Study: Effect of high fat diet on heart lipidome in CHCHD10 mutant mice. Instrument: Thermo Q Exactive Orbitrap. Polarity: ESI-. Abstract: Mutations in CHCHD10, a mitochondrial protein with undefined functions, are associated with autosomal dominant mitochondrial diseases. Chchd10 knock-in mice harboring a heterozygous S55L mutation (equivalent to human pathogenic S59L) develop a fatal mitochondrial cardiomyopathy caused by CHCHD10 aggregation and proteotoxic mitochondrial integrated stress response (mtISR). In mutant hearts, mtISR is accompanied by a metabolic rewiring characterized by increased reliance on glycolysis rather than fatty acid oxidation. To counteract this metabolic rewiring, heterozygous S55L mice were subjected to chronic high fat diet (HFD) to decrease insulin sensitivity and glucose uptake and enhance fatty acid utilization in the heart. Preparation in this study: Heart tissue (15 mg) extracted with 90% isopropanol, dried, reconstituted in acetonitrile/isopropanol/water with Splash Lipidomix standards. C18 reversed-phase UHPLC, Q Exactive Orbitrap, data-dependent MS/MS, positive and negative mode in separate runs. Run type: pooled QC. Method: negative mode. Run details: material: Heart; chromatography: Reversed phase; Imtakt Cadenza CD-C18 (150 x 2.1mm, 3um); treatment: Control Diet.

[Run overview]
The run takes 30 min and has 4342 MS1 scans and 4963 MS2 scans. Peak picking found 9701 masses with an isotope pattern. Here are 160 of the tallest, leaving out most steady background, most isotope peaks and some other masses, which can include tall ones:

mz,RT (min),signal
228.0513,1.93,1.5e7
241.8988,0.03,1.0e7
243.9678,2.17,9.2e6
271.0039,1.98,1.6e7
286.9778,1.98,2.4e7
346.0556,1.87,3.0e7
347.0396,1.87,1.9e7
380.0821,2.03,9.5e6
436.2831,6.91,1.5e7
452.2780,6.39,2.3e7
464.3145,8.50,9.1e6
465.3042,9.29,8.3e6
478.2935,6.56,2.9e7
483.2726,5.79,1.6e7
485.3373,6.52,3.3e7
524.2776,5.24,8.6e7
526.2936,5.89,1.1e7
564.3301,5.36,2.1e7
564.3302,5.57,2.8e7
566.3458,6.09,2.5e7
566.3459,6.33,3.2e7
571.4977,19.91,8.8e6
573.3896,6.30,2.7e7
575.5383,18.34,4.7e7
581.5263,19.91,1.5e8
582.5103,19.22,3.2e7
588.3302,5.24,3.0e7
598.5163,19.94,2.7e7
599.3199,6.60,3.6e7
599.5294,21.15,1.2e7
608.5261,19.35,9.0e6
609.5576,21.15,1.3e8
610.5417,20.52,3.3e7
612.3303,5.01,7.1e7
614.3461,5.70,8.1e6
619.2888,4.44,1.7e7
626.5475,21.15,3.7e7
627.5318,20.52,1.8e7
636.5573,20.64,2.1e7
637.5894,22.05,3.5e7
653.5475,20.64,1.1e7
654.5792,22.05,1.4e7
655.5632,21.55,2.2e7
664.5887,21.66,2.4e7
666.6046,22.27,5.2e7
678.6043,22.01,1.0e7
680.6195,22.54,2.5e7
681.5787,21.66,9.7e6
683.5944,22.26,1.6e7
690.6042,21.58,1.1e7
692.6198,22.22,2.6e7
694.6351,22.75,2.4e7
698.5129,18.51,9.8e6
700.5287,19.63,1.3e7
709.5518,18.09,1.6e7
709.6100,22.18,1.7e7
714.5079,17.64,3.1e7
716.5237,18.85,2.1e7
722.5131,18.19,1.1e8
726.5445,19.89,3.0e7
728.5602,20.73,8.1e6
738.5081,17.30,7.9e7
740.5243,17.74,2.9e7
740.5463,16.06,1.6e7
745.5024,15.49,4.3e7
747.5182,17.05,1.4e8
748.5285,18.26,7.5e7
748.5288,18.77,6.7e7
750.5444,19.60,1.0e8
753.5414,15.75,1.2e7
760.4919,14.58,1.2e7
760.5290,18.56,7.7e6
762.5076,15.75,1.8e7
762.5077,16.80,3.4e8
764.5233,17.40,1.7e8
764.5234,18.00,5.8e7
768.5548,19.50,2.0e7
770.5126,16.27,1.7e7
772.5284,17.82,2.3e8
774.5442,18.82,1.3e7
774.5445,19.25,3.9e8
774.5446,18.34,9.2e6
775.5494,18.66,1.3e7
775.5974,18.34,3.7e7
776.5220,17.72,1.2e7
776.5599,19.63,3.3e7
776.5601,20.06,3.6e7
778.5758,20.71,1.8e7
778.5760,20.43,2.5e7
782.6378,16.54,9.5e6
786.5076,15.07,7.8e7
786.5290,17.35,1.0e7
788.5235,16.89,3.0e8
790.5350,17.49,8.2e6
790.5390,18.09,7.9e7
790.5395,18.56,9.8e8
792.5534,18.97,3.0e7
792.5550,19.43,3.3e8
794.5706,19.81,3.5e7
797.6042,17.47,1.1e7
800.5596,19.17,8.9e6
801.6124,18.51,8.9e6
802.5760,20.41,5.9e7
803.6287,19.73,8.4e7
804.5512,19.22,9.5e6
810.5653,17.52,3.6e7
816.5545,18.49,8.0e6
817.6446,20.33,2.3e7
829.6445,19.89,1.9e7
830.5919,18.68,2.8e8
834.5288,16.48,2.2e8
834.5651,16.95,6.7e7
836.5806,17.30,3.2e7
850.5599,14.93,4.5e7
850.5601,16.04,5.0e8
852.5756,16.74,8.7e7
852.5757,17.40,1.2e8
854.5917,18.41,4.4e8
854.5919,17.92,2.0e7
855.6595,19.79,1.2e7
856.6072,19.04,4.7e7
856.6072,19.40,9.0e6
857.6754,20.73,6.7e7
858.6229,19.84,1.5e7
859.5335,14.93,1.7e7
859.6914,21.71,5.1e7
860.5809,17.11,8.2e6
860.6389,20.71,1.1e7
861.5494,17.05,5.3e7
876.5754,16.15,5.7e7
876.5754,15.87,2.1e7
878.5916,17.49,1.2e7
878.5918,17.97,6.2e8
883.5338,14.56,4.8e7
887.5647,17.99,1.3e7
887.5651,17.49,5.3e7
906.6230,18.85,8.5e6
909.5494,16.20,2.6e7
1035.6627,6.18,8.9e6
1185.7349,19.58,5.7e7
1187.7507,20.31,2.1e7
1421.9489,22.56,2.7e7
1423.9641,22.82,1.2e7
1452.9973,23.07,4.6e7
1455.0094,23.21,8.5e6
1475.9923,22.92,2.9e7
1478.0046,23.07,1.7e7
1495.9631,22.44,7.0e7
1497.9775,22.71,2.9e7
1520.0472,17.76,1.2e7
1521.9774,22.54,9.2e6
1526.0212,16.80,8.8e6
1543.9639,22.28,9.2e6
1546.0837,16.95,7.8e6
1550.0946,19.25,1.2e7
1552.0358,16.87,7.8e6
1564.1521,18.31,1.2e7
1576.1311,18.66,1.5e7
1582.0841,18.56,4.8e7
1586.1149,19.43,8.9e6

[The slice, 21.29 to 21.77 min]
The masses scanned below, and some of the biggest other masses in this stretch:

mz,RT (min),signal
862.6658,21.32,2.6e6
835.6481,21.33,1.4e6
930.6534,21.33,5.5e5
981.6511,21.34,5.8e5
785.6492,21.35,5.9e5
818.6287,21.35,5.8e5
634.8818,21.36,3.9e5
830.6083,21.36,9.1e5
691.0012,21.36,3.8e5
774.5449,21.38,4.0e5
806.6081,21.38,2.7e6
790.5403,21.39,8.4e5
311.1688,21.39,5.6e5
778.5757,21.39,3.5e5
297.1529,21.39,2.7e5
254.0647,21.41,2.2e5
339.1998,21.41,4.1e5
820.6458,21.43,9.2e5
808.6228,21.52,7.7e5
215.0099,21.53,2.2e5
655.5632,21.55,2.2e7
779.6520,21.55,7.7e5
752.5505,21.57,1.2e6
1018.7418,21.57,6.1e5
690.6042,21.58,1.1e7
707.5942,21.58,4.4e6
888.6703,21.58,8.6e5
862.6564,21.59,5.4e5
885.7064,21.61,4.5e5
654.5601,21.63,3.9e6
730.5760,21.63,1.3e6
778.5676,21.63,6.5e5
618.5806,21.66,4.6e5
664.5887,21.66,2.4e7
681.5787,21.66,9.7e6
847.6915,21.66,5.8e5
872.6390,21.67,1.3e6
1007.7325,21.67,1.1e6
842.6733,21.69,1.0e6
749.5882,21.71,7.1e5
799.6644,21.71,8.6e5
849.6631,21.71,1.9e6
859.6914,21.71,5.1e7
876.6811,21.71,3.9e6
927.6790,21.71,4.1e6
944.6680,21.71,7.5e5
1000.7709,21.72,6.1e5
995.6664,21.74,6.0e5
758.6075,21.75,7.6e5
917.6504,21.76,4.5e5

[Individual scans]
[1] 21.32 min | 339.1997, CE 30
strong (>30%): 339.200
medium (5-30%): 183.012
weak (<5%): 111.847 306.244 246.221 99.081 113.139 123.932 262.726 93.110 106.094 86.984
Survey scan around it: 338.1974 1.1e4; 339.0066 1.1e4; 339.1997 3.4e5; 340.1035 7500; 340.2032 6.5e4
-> Candidate ion formulas, none certain: C19H31O3S-, score 0.12.

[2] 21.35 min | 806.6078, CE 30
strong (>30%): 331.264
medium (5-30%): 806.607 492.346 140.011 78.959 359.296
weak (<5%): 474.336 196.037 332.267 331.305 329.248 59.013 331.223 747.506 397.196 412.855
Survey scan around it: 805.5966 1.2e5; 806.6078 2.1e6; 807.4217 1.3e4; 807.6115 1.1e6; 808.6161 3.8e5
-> A weak lead: PE O-42:5, C47H86NO7P, [M-H]-.
Fragment ions: 806.607 C47H85NO7P- (precursor); 492.346 C25H51NO6P-; 359.296 C24H39O2-; 331.264 C22H35O2-; 140.011 C2H7NO4P-; 78.959 O3P-

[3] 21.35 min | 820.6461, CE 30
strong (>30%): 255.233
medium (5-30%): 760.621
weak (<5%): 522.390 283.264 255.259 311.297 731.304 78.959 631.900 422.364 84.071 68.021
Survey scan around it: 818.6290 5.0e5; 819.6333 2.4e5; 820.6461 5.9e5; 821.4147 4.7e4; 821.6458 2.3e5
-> A weak lead: PC O-36:0, C44H90NO7P, [M+HCOO]-.
Fragment ions: 760.621 C43H87NO7P- (loss of C2H4O2); 283.264 C18H35O2-; 255.233 C16H31O2-

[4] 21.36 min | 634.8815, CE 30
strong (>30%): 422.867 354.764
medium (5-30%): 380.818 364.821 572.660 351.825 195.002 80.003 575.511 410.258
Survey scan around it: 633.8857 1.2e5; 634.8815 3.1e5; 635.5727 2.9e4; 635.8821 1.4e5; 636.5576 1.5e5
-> Likely inorganic or metal-containing ion.

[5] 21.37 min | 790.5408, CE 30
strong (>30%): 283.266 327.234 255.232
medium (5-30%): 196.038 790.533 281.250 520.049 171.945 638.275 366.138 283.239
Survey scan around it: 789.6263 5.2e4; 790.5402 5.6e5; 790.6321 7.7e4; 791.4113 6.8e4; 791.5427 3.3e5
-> The fragments point to phosphatidylethanolamine: PE 18:0_22:6, C45H78NO8P, [M-H]-. Double-bond positions are not determined.
Fragment ions: 790.533 C45H77NO8P- (precursor); 327.234 C22H31O2-; 255.232 C16H31O2-; 196.038 C5H11NO5P-

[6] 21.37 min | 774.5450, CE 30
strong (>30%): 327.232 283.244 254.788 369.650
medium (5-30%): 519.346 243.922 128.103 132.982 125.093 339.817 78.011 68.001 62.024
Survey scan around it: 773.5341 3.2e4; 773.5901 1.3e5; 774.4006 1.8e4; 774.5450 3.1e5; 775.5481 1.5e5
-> Ion C45H77NO7P-, likely [M-H]- of C45H78NO7P; structure open. Much of the strong signal is not assigned to this ion.

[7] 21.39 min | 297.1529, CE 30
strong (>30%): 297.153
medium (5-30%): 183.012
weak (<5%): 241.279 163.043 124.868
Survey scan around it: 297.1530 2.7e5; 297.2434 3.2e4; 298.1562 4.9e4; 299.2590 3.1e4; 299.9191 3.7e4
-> Ion C16H25O3S-, likely [M-H]- of C16H26O3S; structure open.
Fragment ions: 297.153 C16H25O3S- (precursor); 183.012 C8H7O3S- (loss of C8H18); 163.043 C6H11O3S- (loss of C10H14)
Candidates for C16H26O3S [M-H]-, with the chance of each: 4-decan-3-ylbenzenesulfonic acid, CCCCCCCC(CC)c1ccc(S(=O)(=O)O)cc1, p=6%; 4-decylbenzenesulfonic acid, CCCCCCCCCCc1ccc(S(=O)(=O)O)cc1, p=4%; something else, p=90%

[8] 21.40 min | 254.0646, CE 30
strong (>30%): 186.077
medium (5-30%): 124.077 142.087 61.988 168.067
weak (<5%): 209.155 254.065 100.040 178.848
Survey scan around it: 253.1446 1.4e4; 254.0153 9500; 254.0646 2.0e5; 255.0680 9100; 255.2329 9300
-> No annotation.

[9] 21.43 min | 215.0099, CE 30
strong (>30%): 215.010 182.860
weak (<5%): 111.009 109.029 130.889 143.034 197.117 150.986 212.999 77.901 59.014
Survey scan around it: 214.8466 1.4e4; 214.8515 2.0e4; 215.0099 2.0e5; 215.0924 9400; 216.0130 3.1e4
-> Likely inorganic or metal-containing ion.

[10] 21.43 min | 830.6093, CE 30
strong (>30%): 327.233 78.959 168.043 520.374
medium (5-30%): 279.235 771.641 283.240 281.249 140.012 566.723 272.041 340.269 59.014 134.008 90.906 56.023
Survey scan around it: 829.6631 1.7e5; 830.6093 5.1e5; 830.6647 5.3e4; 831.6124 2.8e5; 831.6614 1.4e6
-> Ion C49H85NO7P-, likely [M-H]- of C49H86NO7P; structure open. Class: Glycerophospholipids.
Fragment ions: 327.233 C22H31O2-; 281.249 C18H33O2-; 168.043 C4H11NO4P-; 140.012 C2H7NO4P-; 78.959 O3P-; 59.014 C2H3O2-

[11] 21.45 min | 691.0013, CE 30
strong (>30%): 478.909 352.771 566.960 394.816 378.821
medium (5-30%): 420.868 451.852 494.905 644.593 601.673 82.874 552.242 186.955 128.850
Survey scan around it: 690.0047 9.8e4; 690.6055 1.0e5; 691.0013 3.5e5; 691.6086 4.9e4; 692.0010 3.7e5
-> Likely inorganic or metal-containing ion.

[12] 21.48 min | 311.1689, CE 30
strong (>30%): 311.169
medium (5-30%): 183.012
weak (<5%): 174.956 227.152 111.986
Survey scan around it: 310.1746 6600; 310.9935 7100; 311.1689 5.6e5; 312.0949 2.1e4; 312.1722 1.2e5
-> Ion C17H27O3S-, likely [M-H]- of C17H28O3S; structure open. This scan alone may not settle the call.
Fragment ions: 311.169 C17H27O3S- (precursor); 183.012 C8H7O3S- (loss of C9H20)
Candidates for C17H28O3S [M-H]-, with the chance of each: 4-undecan-3-ylbenzenesulfonic acid, CCCCCCCCC(CC)c1ccc(S(=O)(=O)O)cc1, p=16%; C11-LAS, CCCCCCC(CCCC)c1ccc(S(=O)(=O)O)cc1, p=7%; 4-undecylbenzenesulfonic acid, CCCCCCCCCCCc1ccc(S(=O)(=O)O)cc1, p=3%; something else, p=74%

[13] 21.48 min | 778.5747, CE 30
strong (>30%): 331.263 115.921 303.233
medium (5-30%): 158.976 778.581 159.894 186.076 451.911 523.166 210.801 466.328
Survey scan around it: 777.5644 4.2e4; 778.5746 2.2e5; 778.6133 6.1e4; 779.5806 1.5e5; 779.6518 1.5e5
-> The ion is C45H81NO7P-. This scan alone may not settle the call.

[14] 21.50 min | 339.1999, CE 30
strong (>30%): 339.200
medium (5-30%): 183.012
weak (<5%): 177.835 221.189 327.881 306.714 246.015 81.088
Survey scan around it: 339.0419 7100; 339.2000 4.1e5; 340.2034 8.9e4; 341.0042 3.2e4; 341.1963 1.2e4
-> Ion formula probably C19H31O3S-.
Fragment ions: 339.200 C19H31O3S- (precursor); 183.012 C8H7O3S- (loss of C11H24)
Candidates for C19H32O3S [M-H]-, with the chance of each: 4-tridecan-3-ylbenzenesulfonic acid, CCCCCCCCCCC(CC)c1ccc(S(=O)(=O)O)cc1, p=11%; something else, p=89%

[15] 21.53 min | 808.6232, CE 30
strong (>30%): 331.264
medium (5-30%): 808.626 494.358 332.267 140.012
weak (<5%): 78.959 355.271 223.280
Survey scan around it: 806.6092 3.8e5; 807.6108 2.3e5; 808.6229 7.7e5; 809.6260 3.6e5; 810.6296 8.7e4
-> A weak lead: PE O-42:4, C47H88NO7P, [M-H]-.
Fragment ions: 808.626 C47H87NO7P- (precursor); 331.264 C22H35O2-; 140.012 C2H7NO4P-; 78.959 O3P-

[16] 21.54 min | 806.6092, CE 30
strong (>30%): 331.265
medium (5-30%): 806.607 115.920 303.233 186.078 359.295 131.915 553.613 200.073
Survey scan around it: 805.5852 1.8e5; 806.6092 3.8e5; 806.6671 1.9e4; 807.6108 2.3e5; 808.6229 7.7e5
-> A weak lead: PE O-42:5, C47H86NO7P, [M-H]-. This scan alone may not settle the call.
Fragment ions: 806.607 C47H85NO7P- (precursor); 359.295 C24H39O2-; 331.265 C22H35O2-; 303.233 C20H31O2-; 200.073 C12H10NO2-; 186.078 C8H12NO4-

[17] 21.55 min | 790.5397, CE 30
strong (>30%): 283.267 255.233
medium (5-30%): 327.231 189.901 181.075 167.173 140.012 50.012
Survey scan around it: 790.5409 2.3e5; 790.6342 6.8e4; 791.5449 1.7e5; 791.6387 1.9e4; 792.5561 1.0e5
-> The ion is C45H77NO8P-. Class: Glycerophospholipids.
Fragment ions: 327.231 C15H36O5P-; 255.233 C16H31O2-; 181.075 C9H11NO3-•; 140.012 C2H7NO4P-

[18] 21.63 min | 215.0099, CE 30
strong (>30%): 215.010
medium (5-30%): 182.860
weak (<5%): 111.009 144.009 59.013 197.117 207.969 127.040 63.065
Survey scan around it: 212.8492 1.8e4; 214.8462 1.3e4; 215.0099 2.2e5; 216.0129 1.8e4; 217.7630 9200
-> Likely inorganic or metal-containing ion.

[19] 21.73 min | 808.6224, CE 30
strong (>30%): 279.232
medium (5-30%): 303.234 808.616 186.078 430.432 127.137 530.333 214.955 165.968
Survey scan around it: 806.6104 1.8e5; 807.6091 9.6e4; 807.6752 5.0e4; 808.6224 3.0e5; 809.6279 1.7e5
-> Ion formula probably C47H87NO7P-.
Fragment ions: 808.616 C47H87NO7P- (precursor); 303.234 C20H31O2-; 279.232 C18H31O2-; 186.078 C8H12NO4-

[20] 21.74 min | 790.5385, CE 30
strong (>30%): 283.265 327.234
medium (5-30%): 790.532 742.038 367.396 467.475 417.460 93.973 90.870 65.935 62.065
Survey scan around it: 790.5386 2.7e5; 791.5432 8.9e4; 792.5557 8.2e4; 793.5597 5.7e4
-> A weak lead: PE 40:6, C45H78NO8P, [M-H]-.
Fragment ions: 790.532 C45H77NO8P- (precursor); 327.234 C22H31O2-; 283.265 C18H35O2-

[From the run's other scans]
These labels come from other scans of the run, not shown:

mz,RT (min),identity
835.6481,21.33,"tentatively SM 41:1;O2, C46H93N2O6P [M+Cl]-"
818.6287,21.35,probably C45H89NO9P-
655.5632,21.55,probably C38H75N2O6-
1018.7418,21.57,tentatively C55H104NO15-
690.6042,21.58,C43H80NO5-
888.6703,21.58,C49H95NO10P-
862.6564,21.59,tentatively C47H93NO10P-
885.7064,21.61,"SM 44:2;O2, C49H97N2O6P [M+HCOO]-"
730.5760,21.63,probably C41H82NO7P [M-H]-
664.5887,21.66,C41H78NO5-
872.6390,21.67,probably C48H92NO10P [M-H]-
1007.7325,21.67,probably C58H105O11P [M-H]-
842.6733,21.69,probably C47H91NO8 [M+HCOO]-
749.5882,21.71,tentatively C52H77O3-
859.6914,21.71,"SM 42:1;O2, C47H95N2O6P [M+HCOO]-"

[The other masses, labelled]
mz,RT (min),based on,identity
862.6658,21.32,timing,probably [M+NO3]- of the molecule that gives 835.6481 (tentatively SM 41:1;O2)
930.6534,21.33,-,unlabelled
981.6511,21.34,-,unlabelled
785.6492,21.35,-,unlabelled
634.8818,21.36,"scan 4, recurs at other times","probably an inorganic or metal-containing ion (perhaps background, or a peak's tail)"
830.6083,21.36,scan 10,probably C49H86NO7P [M-H]-
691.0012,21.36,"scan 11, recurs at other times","probably an inorganic or metal-containing ion (perhaps background, or a peak's tail)"
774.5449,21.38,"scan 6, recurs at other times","probably C45H78NO7P [M-H]- (the spectrum may be mixed) (perhaps background, or a peak's tail)"
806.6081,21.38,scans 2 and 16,"tentatively PE O-42:5, C47H86NO7P [M-H]-"
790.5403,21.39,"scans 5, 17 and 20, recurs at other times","PE 18:0_22:6, C45H78NO8P [M-H]- (perhaps background, or a peak's tail)"
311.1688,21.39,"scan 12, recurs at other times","probably C17H28O3S [M-H]- (perhaps background, or a peak's tail)"
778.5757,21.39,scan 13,probably C45H81NO7P-
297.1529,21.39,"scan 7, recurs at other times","probably C16H26O3S [M-H]- (perhaps background, or a peak's tail)"
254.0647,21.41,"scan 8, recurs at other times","unlabelled (perhaps background, or a peak's tail)"
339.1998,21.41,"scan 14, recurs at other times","tentatively C19H31O3S- (perhaps background, or a peak's tail)"
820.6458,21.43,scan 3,"tentatively PC O-36:0, C44H90NO7P [M+HCOO]-"
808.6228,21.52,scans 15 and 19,"tentatively PE O-42:4, C47H88NO7P [M-H]-"
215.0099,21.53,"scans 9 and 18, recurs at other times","probably an inorganic or metal-containing ion (perhaps background, or a peak's tail)"
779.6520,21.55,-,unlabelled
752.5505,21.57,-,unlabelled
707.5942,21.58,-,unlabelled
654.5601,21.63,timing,probably [M+Cl]- of the molecule that gives 664.5887 (C40H77NO3)
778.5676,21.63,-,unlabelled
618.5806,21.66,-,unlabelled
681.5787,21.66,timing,probably [M+NO3]- of the molecule that gives 664.5887 (C40H77NO3)
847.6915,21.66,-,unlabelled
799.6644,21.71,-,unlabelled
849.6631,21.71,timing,probably [M+Cl]- of the molecule that gives 859.6914 (SM 42:1;O2)
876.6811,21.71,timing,probably [M+NO3]- of the molecule that gives 859.6914 (SM 42:1;O2)
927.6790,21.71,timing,probably [M+HCOO+HCOONa]- of the molecule that gives 859.6914 (SM 42:1;O2)
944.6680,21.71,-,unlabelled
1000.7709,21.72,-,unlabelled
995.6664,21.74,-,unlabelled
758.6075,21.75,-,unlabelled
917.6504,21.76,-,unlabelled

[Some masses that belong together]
- At 21.33 min, 2 masses probably come from one molecule, tentatively SM 41:1;O2 (C46H93N2O6P): 835.6481 [M+Cl]- and 862.6658 [M+NO3]-.
- At 21.66 min, 3 masses probably come from one molecule, C40H77NO3: 664.5887 [M+HCOO]-, 654.5601 [M+Cl]- and 681.5787 [M+NO3]-.
- At 21.71 min, 4 masses probably come from one molecule, SM 42:1;O2 (C47H95N2O6P): 859.6914 [M+HCOO]-, 849.6631 [M+Cl]-, 876.6811 [M+NO3]- and 927.6790 [M+HCOO+HCOONa]-.